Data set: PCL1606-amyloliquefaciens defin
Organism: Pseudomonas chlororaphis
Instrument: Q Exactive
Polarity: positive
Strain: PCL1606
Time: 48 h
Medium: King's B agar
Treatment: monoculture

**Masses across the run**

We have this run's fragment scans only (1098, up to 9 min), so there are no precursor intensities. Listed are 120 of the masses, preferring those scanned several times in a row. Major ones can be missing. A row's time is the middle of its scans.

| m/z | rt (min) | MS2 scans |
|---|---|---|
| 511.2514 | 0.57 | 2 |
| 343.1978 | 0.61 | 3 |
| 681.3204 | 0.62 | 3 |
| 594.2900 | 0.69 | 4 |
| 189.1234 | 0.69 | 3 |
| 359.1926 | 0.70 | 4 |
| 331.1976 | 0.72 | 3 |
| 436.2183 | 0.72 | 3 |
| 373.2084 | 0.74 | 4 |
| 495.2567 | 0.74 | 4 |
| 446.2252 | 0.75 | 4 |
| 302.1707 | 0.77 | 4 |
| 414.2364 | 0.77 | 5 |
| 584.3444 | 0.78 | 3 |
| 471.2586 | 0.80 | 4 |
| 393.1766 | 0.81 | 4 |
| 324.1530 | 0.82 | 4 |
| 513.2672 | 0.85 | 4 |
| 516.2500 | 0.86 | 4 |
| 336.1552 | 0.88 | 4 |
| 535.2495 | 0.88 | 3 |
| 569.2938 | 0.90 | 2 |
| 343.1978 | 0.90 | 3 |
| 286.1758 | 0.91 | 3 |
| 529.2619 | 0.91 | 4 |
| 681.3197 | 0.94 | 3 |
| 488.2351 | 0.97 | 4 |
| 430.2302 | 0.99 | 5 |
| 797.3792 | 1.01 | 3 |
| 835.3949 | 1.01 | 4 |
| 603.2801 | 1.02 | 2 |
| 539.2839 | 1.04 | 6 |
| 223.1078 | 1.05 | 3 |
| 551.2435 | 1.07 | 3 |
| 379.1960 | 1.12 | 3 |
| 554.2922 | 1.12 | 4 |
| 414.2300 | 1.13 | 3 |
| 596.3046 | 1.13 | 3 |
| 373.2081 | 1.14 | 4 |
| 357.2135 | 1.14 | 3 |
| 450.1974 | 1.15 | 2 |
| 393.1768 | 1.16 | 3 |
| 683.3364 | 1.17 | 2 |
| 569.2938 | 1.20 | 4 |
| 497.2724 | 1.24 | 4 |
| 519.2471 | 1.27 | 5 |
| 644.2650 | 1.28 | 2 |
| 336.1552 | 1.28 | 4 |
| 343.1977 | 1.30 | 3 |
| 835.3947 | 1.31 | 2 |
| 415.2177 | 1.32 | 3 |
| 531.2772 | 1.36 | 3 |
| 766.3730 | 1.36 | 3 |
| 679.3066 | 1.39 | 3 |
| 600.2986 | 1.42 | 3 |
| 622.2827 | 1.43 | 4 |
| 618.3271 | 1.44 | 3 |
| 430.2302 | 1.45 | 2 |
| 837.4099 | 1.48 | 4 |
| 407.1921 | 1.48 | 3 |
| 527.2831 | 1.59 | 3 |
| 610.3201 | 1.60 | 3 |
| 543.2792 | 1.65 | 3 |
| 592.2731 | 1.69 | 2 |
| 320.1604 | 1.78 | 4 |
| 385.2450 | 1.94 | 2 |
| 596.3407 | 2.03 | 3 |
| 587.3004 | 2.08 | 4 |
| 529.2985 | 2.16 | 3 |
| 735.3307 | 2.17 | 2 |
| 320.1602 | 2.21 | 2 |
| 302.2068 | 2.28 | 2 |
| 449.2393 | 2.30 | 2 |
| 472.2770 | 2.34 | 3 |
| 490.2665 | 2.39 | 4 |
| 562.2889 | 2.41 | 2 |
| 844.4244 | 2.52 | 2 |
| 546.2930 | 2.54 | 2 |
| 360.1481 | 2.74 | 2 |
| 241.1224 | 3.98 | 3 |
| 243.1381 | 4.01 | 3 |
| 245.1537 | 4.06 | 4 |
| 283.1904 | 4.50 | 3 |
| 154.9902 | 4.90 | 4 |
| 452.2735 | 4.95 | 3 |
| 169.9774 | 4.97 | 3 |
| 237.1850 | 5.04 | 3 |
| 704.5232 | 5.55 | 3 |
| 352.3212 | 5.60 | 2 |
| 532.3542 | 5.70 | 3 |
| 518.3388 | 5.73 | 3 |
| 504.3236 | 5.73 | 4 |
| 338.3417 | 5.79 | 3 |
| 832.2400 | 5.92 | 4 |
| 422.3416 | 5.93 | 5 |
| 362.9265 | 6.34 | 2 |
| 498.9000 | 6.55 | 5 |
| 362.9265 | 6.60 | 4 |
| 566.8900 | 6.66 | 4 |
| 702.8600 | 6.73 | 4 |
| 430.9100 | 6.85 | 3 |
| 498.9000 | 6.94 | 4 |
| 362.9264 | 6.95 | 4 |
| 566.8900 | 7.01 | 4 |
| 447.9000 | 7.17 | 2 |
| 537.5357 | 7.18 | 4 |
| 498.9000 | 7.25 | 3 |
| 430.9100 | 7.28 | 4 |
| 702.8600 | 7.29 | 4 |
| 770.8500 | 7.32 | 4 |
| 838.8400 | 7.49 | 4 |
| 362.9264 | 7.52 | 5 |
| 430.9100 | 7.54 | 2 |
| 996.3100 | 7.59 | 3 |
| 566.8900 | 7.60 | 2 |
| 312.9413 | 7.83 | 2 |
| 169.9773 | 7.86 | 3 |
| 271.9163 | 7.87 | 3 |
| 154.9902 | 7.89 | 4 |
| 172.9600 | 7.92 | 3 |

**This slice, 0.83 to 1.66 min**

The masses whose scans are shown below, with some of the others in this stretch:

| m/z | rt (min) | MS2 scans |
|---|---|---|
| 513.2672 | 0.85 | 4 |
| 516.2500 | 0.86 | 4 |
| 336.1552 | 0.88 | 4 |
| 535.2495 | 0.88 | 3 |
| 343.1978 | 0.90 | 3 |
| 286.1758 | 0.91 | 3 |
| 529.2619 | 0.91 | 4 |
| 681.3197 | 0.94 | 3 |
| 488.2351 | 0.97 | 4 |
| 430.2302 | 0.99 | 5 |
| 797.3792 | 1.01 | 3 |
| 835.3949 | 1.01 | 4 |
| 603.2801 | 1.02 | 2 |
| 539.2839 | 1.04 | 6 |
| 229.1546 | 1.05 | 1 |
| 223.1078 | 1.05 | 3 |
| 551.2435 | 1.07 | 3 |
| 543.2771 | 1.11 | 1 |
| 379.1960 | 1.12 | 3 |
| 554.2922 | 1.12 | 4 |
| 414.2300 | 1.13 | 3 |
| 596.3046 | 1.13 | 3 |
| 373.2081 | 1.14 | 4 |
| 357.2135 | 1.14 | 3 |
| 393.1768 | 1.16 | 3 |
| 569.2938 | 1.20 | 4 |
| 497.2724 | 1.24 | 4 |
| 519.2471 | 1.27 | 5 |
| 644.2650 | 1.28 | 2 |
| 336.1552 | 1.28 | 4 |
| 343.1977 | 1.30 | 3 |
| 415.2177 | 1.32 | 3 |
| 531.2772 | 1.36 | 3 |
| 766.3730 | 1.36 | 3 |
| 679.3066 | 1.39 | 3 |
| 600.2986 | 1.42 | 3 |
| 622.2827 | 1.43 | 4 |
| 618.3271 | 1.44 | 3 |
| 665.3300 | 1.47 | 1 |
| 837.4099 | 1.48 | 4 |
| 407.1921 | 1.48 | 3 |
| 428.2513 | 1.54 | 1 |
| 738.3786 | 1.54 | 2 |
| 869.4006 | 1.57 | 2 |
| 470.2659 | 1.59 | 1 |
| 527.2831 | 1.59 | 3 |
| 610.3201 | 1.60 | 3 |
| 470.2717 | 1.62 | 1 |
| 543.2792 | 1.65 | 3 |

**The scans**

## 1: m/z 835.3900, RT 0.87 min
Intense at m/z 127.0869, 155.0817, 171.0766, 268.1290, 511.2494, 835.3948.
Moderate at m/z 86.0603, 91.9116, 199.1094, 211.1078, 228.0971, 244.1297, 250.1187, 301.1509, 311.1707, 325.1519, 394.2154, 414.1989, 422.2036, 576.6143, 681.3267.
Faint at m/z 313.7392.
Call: Likely formula C36H54N10O13 ([M+H]+, ion C36H55N10O13+). (p = 0.83).
Candidates for C36H54N10O13 [M+H]+, with the chance of each: CC(NC(=O)C1CCCN1C(=O)CNC(=O)C1CC(O)CN1C(=O)C1CCCN1C(=O)CNC(=O)C1CC(O)CN1C(=O)C1CCCN1C(=O)CN)C(=O)NCC(=O)O (in silico): 18%; not listed: 82%
Fragment ions: 86.0603: C4H8NO+; 127.0869: C6H11N2O+; 155.0817: C7H11N2O2+; 171.0766: C7H11N2O3+; 211.1078: C10H15N2O3+; 228.0971: C9H14N3O4+; 250.1187: C12H16N3O3+; 268.1290: C12H18N3O4+; 681.3267: C34H45N6O9+ (C2H10N4O4 lost); 835.3948: C36H55N10O13+ (precursor)

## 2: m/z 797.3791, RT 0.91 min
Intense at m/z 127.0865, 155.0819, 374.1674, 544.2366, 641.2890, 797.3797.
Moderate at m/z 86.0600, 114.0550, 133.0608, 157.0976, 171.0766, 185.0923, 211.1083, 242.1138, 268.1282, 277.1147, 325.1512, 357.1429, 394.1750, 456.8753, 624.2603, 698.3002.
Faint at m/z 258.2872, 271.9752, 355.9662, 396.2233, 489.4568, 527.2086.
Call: Ion formula probably C33H53N10O13+. (p = 0.57).
Candidates for C33H52N10O13 [M+H]+, with the chance of each: CC(C)C(N)C(=O)NCC(=O)N1CCCC1C(=O)N1CC(O)CC1C(=O)NCC(=O)N1CCCC1C(=O)NC(CO)C(=O)NCC(=O)NC(CC(N)=O)C(=O)O (in silico): 13%; not listed: 87%
Fragment ions: 86.0600: C4H8NO+; 114.0550: C5H8NO2+; 127.0865: C6H11N2O+; 133.0608: C4H9N2O3+; 155.0819: C7H11N2O2+; 157.0976: C7H13N2O2+; 171.0766: C7H11N2O3+; 185.0923: C8H13N2O3+; 211.1083: C10H15N2O3+; 698.3002: C29H44N7O13+ (C4H9N3 lost); 797.3797: C33H53N10O13+ (precursor)

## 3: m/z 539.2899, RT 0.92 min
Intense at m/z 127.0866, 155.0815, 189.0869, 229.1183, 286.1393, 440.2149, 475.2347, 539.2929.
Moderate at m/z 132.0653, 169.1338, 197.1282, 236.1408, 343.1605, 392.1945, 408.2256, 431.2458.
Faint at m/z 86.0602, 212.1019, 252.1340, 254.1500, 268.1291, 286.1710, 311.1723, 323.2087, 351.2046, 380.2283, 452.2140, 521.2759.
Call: Low-mass fragments fit 169.1338 C9H17N2O+, 155.0815 C7H11N2O2+, 132.0653 C5H10NO3+, 127.0866 C6H11N2O+. Ranked ion formulas (unconfirmed): C26H43N4O6S+ 0.24.

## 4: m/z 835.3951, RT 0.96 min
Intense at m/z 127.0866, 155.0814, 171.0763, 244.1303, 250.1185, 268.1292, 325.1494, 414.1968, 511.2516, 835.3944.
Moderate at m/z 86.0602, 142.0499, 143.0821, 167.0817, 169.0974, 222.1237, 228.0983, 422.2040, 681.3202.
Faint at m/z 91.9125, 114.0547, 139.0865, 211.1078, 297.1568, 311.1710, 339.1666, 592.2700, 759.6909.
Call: Likely formula C36H54N10O13 ([M+H]+, ion C36H55N10O13+). (p = 0.85).
Candidates for C36H54N10O13 [M+H]+, with the chance of each: CC(NC(=O)C1CCCN1C(=O)CNC(=O)C1CC(O)CN1C(=O)C1CCCN1C(=O)CNC(=O)C1CC(O)CN1C(=O)C1CCCN1C(=O)CN)C(=O)NCC(=O)O (in silico): 18%; not listed: 82%
Fragment ions: 86.0602: C4H8NO+; 114.0547: C5H8NO2+; 127.0866: C6H11N2O+; 139.0865: C7H11N2O+; 142.0499: C6H8NO3+; 143.0821: C6H11N2O2+; 155.0814: C7H11N2O2+; 167.0817: C8H11N2O2+; 169.0974: C8H13N2O2+; 171.0763: C7H11N2O3+; 211.1078: C10H15N2O3+; 222.1237: C11H16N3O2+; 250.1185: C12H16N3O3+; 268.1292: C12H18N3O4+; 835.3944: C36H55N10O13+ (precursor)

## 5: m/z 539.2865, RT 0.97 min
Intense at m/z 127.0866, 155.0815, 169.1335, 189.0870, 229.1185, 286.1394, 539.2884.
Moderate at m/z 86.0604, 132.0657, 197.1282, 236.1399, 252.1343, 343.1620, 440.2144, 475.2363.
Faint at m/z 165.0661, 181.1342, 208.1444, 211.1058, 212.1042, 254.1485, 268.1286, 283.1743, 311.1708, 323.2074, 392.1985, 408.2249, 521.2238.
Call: Low-mass fragments fit 155.0815 C7H11N2O2+, 132.0657 C5H10NO3+, 127.0866 C6H11N2O+, 86.0604 C4H8NO+. Ranked ion formulas (unconfirmed): C29H39N4O6+ 0.13.

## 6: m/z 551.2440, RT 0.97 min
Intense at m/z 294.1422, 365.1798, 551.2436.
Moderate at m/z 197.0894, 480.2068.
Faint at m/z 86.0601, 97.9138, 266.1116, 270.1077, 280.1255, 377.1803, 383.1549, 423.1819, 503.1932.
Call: Ion formula probably C22H36N6NaO9+. (p = 0.52).
Fragment ions: 197.0894: C7H14N2NaO3+; 551.2436: C22H36N6NaO9+ (precursor)

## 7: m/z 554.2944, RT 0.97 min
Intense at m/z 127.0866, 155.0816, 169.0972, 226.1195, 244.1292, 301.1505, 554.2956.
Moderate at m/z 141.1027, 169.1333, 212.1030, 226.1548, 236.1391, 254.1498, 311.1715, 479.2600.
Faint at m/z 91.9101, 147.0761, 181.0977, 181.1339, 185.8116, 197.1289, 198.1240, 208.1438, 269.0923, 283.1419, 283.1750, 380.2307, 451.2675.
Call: Likely formula C24H39N7O8 ([M+H]+, ion C24H40N7O8+). (p = 0.84).
Candidates for C24H39N7O8 [M+H]+, with the chance of each: CC(NC(=O)C1CCCN1C(=O)CNC(=O)C(NC(=O)C1CCCN1C(=O)CN)C(C)C)C(=O)NCC(=O)O (in silico): 13%; not listed: 87%
Fragment ions: 127.0866: C6H11N2O+; 141.1027: C7H13N2O+; 155.0816: C7H11N2O2+; 169.0972: C8H13N2O2+; 169.1333: C9H17N2O+; 212.1030: C9H14N3O3+; 226.1195: C10H16N3O3+; 226.1548: C11H20N3O2+; 236.1391: C12H18N3O2+; 244.1292: C10H18N3O4+; 254.1498: C12H20N3O3+; 301.1505: C12H21N4O5+; 479.2600: C22H35N6O6+ (C2H5NO2 lost); 554.2956: C24H40N7O8+ (precursor)

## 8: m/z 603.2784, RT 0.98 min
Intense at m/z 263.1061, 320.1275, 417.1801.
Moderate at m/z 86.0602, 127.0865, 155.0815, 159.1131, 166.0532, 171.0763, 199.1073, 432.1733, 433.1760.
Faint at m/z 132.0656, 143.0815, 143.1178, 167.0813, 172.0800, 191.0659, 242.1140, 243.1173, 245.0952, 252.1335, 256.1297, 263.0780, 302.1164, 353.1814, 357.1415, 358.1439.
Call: Likely formula C25H42N6O9S ([M+H]+, ion C25H43N6O9S+). (p = 0.74).
Fragment ions: 86.0602: C4H8NO+; 127.0865: C6H11N2O+; 132.0656: C5H10NO3+; 143.0815: C6H11N2O2+; 155.0815: C7H11N2O2+; 159.1131: C7H15N2O2+; 166.0532: C5H12NO3S+; 171.0763: C7H11N2O3+; 191.0659: C6H11N2O5+; 199.1073: C9H15N2O3+; 242.1140: C10H16N3O4+; 417.1801: C17H29N4O6S+ (C8H14N2O3 lost); 432.1733: C16H26N5O9+ (C9H17NS lost); 433.1760: C17H29N4O7S+ (C8H14N2O2 lost)

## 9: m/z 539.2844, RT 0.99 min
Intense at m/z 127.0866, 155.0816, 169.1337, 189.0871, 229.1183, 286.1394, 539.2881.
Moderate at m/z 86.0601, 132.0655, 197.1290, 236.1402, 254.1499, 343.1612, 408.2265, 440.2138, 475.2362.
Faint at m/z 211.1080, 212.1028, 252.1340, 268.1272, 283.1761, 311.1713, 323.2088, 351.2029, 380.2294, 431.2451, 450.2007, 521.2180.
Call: Low-mass fragments fit 169.1337 C9H17N2O+, 155.0816 C7H11N2O2+, 132.0655 C5H10NO3+, 127.0866 C6H11N2O+, 86.0601 C4H8NO+.

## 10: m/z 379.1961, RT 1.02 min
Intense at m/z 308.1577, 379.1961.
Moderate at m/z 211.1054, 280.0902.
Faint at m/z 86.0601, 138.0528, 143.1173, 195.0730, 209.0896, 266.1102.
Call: Ion formula probably C16H28N4NaO5+. (p = 0.66).
Fragment ions: 211.1054: C8H16N2NaO3+ (C8H12N2O2 lost); 280.0902: C10H15N3NaO5+ (C6H13N lost); 308.1577: C13H23N3NaO4+ (C3H5NO lost); 379.1961: C16H28N4NaO5+ (precursor)

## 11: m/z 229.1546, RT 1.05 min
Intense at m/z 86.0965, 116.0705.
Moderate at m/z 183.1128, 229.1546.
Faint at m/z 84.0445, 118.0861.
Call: [M+H]+ of C11H20N2O3; a weak lead is H-Ile-Pro-OH, CCC(C)C(N)C(=O)N1CCCC1C(=O)O or something close to it. (p = 0.51). Class: Carboxylic acids and derivatives.
Candidates for C11H20N2O3 [M+H]+, with the chance of each: H-Ile-Pro-OH, CCC(C)C(N)C(=O)N1CCCC1C(=O)O: 18%; Leucylproline, CC(C)CC(N)C(=O)N1CCCC1C(=O)O: 14%; not listed: 68%
Fragment ions: 84.0445: C4H6NO+ (C7H15NO2 lost); 86.0965: C5H12N+ (C6H9NO3 lost); 116.0705: C5H10NO2+ (C6H11NO lost); 183.1128: C9H15N2O2+ (C2H6O lost); 229.1546: C11H21N2O3+ (precursor)

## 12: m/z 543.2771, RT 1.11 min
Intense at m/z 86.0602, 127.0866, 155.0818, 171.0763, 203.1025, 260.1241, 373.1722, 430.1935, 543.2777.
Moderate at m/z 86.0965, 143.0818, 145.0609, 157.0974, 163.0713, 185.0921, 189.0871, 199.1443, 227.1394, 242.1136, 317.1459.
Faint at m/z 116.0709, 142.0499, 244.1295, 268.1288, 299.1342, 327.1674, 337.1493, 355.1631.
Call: Likely formula C23H38N6O9 ([M+H]+, ion C23H39N6O9+). A better scan would help confirm this. (p = 0.71).
Fragment ions: 86.0602: C4H8NO+; 86.0965: C5H12N+; 116.0709: C5H10NO2+; 127.0866: C6H11N2O+; 142.0499: C6H8NO3+; 143.0818: C6H11N2O2+; 145.0609: C5H9N2O3+; 155.0818: C7H11N2O2+; 157.0974: C7H13N2O2+; 163.0713: C5H11N2O4+; 171.0763: C7H11N2O3+; 185.0921: C8H13N2O3+; 189.0871: C7H13N2O4+; 199.1443: C10H19N2O2+; 203.1025: C8H15N2O4+; 227.1394: C11H19N2O3+; 242.1136: C10H16N3O4+; 244.1295: C10H18N3O4+; 260.1241: C10H18N3O5+; 268.1288: C12H18N3O4+; 317.1459: C12H21N4O6+; 327.1674: C14H23N4O5+; 373.1722: C15H25N4O7+ (C8H14N2O2 lost); 430.1935: C17H28N5O8+ (C6H11NO lost); 543.2777: C23H39N6O9+ (precursor)

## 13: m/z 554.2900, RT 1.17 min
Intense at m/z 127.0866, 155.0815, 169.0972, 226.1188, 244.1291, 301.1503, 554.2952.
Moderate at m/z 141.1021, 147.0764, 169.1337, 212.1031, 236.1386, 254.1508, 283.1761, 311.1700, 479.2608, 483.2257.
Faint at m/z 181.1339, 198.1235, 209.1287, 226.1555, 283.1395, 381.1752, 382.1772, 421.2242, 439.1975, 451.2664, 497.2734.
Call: Likely formula C24H39N7O8 ([M+H]+, ion C24H40N7O8+). (p = 0.84).
Candidates for C24H39N7O8 [M+H]+, with the chance of each: CC(NC(=O)C1CCCN1C(=O)CNC(=O)C(NC(=O)C1CCCN1C(=O)CN)C(C)C)C(=O)NCC(=O)O (in silico): 13%; not listed: 87%
Fragment ions: 127.0866: C6H11N2O+; 141.1021: C7H13N2O+; 147.0764: C5H11N2O3+; 155.0815: C7H11N2O2+; 169.0972: C8H13N2O2+; 169.1337: C9H17N2O+; 198.1235: C9H16N3O2+; 212.1031: C9H14N3O3+; 226.1188: C10H16N3O3+; 236.1386: C12H18N3O2+; 244.1291: C10H18N3O4+; 254.1508: C12H20N3O3+; 301.1503: C12H21N4O5+; 479.2608: C22H35N6O6+ (C2H5NO2 lost); 554.2952: C24H40N7O8+ (precursor)

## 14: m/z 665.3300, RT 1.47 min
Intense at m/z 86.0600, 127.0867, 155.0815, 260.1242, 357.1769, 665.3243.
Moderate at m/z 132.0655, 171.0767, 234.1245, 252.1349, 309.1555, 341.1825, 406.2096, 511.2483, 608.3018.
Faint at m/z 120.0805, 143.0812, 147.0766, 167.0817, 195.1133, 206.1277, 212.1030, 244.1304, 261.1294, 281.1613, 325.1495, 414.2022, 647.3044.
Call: Low-mass fragments fit 171.0767 C7H11N2O3+, 167.0817 C8H11N2O2+, 155.0815 C7H11N2O2+, 132.0655 C5H10NO3+, 127.0867 C6H11N2O+, 86.0600 C4H8NO+.

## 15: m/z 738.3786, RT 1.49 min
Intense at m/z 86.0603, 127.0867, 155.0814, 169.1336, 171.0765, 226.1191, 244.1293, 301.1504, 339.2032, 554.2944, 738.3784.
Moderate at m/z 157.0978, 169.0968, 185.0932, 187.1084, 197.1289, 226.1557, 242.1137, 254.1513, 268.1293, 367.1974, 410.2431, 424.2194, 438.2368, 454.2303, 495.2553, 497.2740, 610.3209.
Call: Ion formula probably C32H52N9O11+. (p = 0.74).
Fragment ions: 86.0603: C4H8NO+; 127.0867: C6H11N2O+; 155.0814: C7H11N2O2+; 157.0978: C7H13N2O2+; 169.0968: C8H13N2O2+; 169.1336: C9H17N2O+; 171.0765: C7H11N2O3+; 187.1084: C8H15N2O3+; 197.1289: C10H17N2O2+; 226.1191: C10H16N3O3+; 226.1557: C11H20N3O2+; 242.1137: C10H16N3O4+; 244.1293: C10H18N3O4+; 738.3784: C32H52N9O11+ (precursor)

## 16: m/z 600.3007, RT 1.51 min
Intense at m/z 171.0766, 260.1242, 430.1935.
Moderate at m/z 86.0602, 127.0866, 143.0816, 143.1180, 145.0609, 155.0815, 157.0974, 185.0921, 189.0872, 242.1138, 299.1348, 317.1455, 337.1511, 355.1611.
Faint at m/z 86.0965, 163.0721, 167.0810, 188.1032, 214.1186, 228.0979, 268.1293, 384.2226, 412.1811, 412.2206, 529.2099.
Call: Likely formula C25H41N7O10 ([M+H]+, ion C25H42N7O10+). (p = 0.81).
Fragment ions: 86.0602: C4H8NO+; 86.0965: C5H12N+; 127.0866: C6H11N2O+; 143.0816: C6H11N2O2+; 143.1180: C7H15N2O+; 145.0609: C5H9N2O3+; 155.0815: C7H11N2O2+; 157.0974: C7H13N2O2+; 171.0766: C7H11N2O3+; 185.0921: C8H13N2O3+; 189.0872: C7H13N2O4+; 260.1242: C10H18N3O5+; 430.1935: C17H28N5O8+ (C8H14N2O2 lost)

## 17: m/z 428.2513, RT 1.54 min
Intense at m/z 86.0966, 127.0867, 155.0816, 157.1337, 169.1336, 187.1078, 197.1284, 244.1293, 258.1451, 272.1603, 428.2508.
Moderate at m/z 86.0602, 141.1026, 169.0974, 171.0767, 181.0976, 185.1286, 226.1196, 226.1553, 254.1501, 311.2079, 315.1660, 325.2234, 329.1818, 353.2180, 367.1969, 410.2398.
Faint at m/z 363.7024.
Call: Likely formula C19H33N5O6 ([M+H]+, ion C19H34N5O6+). (p = 0.85).
Candidates for C19H33N5O6 [M+H]+, with the chance of each: CC(C)C(N)C(=O)N1CCCC1C(=O)NCC(=O)NC(C(=O)NCC(=O)O)C(C)C: 10%; not listed: 90%
Fragment ions: 86.0602: C4H8NO+; 86.0966: C5H12N+; 127.0867: C6H11N2O+; 141.1026: C7H13N2O+; 155.0816: C7H11N2O2+; 157.1337: C8H17N2O+; 169.0974: C8H13N2O2+; 169.1336: C9H17N2O+; 171.0767: C7H11N2O3+; 181.0976: C9H13N2O2+; 185.1286: C9H17N2O2+; 187.1078: C8H15N2O3+; 197.1284: C10H17N2O2+; 226.1196: C10H16N3O3+; 226.1553: C11H20N3O2+; 244.1293: C10H18N3O4+ (C9H16N2O2 lost); 254.1501: C12H20N3O3+ (C7H14N2O3 lost); 258.1451: C11H20N3O4+ (C8H14N2O2 lost); 272.1603: C12H22N3O4+ (C7H12N2O2 lost); 311.2079: C15H27N4O3+ (C4H7NO3 lost); 315.1660: C13H23N4O5+ (C6H11NO lost); 325.2234: C16H29N4O3+ (C3H5NO3 lost); 329.1818: C14H25N4O5+ (C5H9NO lost); 353.2180: C17H29N4O4+ (C2H5NO2 lost); 367.1969: C17H27N4O5+ (C2H7NO lost); 410.2398: C19H32N5O5+ (H2O lost); 428.2508: C19H34N5O6+ (precursor)

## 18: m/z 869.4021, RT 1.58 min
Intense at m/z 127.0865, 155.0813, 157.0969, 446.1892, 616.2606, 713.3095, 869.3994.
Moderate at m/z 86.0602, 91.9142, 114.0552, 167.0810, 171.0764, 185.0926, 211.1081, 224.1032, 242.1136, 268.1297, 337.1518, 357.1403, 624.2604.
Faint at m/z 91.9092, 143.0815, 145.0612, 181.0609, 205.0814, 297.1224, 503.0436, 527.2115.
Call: Ion formula probably C36H57N10O15+. (p = 0.63).
Fragment ions: 86.0602: C4H8NO+; 114.0552: C5H8NO2+; 127.0865: C6H11N2O+; 143.0815: C6H11N2O2+; 155.0813: C7H11N2O2+; 157.0969: C7H13N2O2+; 167.0810: C8H11N2O2+; 171.0764: C7H11N2O3+; 185.0926: C8H13N2O3+; 211.1081: C10H15N2O3+; 224.1032: C10H14N3O3+; 242.1136: C10H16N3O4+; 297.1224: C17H17N2O3+; 869.3994: C36H57N10O15+ (precursor)

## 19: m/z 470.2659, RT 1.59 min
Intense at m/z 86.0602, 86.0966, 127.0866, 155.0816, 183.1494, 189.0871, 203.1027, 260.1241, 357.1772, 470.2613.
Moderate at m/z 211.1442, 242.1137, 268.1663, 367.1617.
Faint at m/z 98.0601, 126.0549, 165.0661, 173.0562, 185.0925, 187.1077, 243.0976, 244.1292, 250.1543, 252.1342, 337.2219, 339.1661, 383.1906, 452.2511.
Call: Low-mass fragments fit 155.0816 C7H11N2O2+, 127.0866 C6H11N2O+, 86.0966 C5H12N+, 86.0602 C4H8NO+.

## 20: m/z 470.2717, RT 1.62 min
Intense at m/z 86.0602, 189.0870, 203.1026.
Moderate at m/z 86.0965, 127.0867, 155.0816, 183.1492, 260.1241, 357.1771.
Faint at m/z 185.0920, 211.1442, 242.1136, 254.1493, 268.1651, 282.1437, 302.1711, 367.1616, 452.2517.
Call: Low-mass fragments fit 155.0816 C7H11N2O2+, 127.0867 C6H11N2O+, 86.0965 C5H12N+, 86.0602 C4H8NO+.

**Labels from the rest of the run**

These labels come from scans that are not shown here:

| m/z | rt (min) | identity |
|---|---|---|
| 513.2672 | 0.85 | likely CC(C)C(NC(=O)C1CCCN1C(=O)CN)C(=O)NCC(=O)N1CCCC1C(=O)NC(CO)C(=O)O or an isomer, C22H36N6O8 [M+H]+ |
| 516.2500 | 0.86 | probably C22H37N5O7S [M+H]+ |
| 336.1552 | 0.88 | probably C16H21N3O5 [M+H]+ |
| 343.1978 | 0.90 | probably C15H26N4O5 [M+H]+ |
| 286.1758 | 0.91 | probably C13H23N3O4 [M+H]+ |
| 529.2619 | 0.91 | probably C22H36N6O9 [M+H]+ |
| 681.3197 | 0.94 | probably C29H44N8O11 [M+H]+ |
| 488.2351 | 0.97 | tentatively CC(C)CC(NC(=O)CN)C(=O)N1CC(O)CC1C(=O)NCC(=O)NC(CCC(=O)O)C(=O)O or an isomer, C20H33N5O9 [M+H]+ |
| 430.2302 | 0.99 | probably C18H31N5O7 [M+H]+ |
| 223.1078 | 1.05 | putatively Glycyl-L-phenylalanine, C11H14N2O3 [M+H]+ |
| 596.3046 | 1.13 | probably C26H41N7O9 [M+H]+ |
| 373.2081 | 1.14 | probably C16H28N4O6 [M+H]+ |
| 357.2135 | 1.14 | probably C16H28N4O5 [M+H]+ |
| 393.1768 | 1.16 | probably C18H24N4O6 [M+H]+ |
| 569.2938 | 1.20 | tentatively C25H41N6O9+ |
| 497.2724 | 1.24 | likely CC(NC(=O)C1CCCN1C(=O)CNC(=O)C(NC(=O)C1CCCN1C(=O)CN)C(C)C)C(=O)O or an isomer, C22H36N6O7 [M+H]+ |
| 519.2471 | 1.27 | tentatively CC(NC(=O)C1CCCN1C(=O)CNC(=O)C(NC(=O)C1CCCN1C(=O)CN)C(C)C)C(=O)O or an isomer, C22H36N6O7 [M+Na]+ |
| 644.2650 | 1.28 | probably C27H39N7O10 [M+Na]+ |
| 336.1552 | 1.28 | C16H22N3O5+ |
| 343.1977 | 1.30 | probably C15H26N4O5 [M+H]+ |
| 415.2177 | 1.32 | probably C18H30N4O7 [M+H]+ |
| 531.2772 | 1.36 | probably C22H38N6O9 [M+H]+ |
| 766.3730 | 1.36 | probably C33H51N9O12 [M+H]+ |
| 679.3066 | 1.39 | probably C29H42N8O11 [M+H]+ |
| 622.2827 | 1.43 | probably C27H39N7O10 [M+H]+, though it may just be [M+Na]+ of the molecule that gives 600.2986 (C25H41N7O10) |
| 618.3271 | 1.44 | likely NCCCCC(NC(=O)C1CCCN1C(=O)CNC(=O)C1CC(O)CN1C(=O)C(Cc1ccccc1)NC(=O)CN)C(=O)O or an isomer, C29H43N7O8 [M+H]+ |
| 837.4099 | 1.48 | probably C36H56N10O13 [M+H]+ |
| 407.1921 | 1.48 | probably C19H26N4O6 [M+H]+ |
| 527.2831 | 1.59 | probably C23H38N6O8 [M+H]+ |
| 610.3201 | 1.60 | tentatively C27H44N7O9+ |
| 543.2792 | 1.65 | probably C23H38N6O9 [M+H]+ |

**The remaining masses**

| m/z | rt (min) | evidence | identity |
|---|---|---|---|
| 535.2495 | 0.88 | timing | probably [M+Na]+ of the molecule that gives 513.2672 (C22H36N6O8) |
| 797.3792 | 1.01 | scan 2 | tentatively C33H53N10O13+ |
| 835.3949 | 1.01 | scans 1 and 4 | probably C36H54N10O13 [M+H]+ |
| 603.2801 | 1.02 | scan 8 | probably C25H42N6O9S [M+H]+ |
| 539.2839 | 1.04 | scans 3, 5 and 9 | unassigned |
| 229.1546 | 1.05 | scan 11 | tentatively H-Ile-Pro-OH or an isomer, C11H20N2O3 [M+H]+ |
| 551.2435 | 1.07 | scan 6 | tentatively C22H36N6NaO9+ |
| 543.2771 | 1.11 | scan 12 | probably C23H38N6O9 [M+H]+ |
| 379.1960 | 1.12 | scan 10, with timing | probably [M+Na]+ of the molecule that gives 357.2135 (C16H28N4O5) |
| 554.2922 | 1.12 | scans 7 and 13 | probably C24H39N7O8 [M+H]+ |
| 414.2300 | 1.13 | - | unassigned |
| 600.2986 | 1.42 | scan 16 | probably C25H41N7O10 [M+H]+ |
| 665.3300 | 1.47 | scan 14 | unassigned |
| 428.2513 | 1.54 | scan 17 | probably C19H33N5O6 [M+H]+ |
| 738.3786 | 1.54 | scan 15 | tentatively C32H52N9O11+ |
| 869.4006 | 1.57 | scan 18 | tentatively C36H57N10O15+ |
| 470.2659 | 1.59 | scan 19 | unassigned |
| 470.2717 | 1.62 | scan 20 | unassigned |

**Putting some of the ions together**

- At 0.85 min, 2 masses probably come from one molecule, likely CC(C)C(NC(=O)C1CCCN1C(=O)CN)C(=O)NCC(=O)N1CCCC1C(=O)NC(CO)C(=O)O or an isomer (C22H36N6O8): 513.2672 [M+H]+ and 535.2495 [M+Na]+.
- At 1.14 min, 2 masses probably come from one molecule, C16H28N4O5: 357.2135 [M+H]+ and 379.1960 [M+Na]+.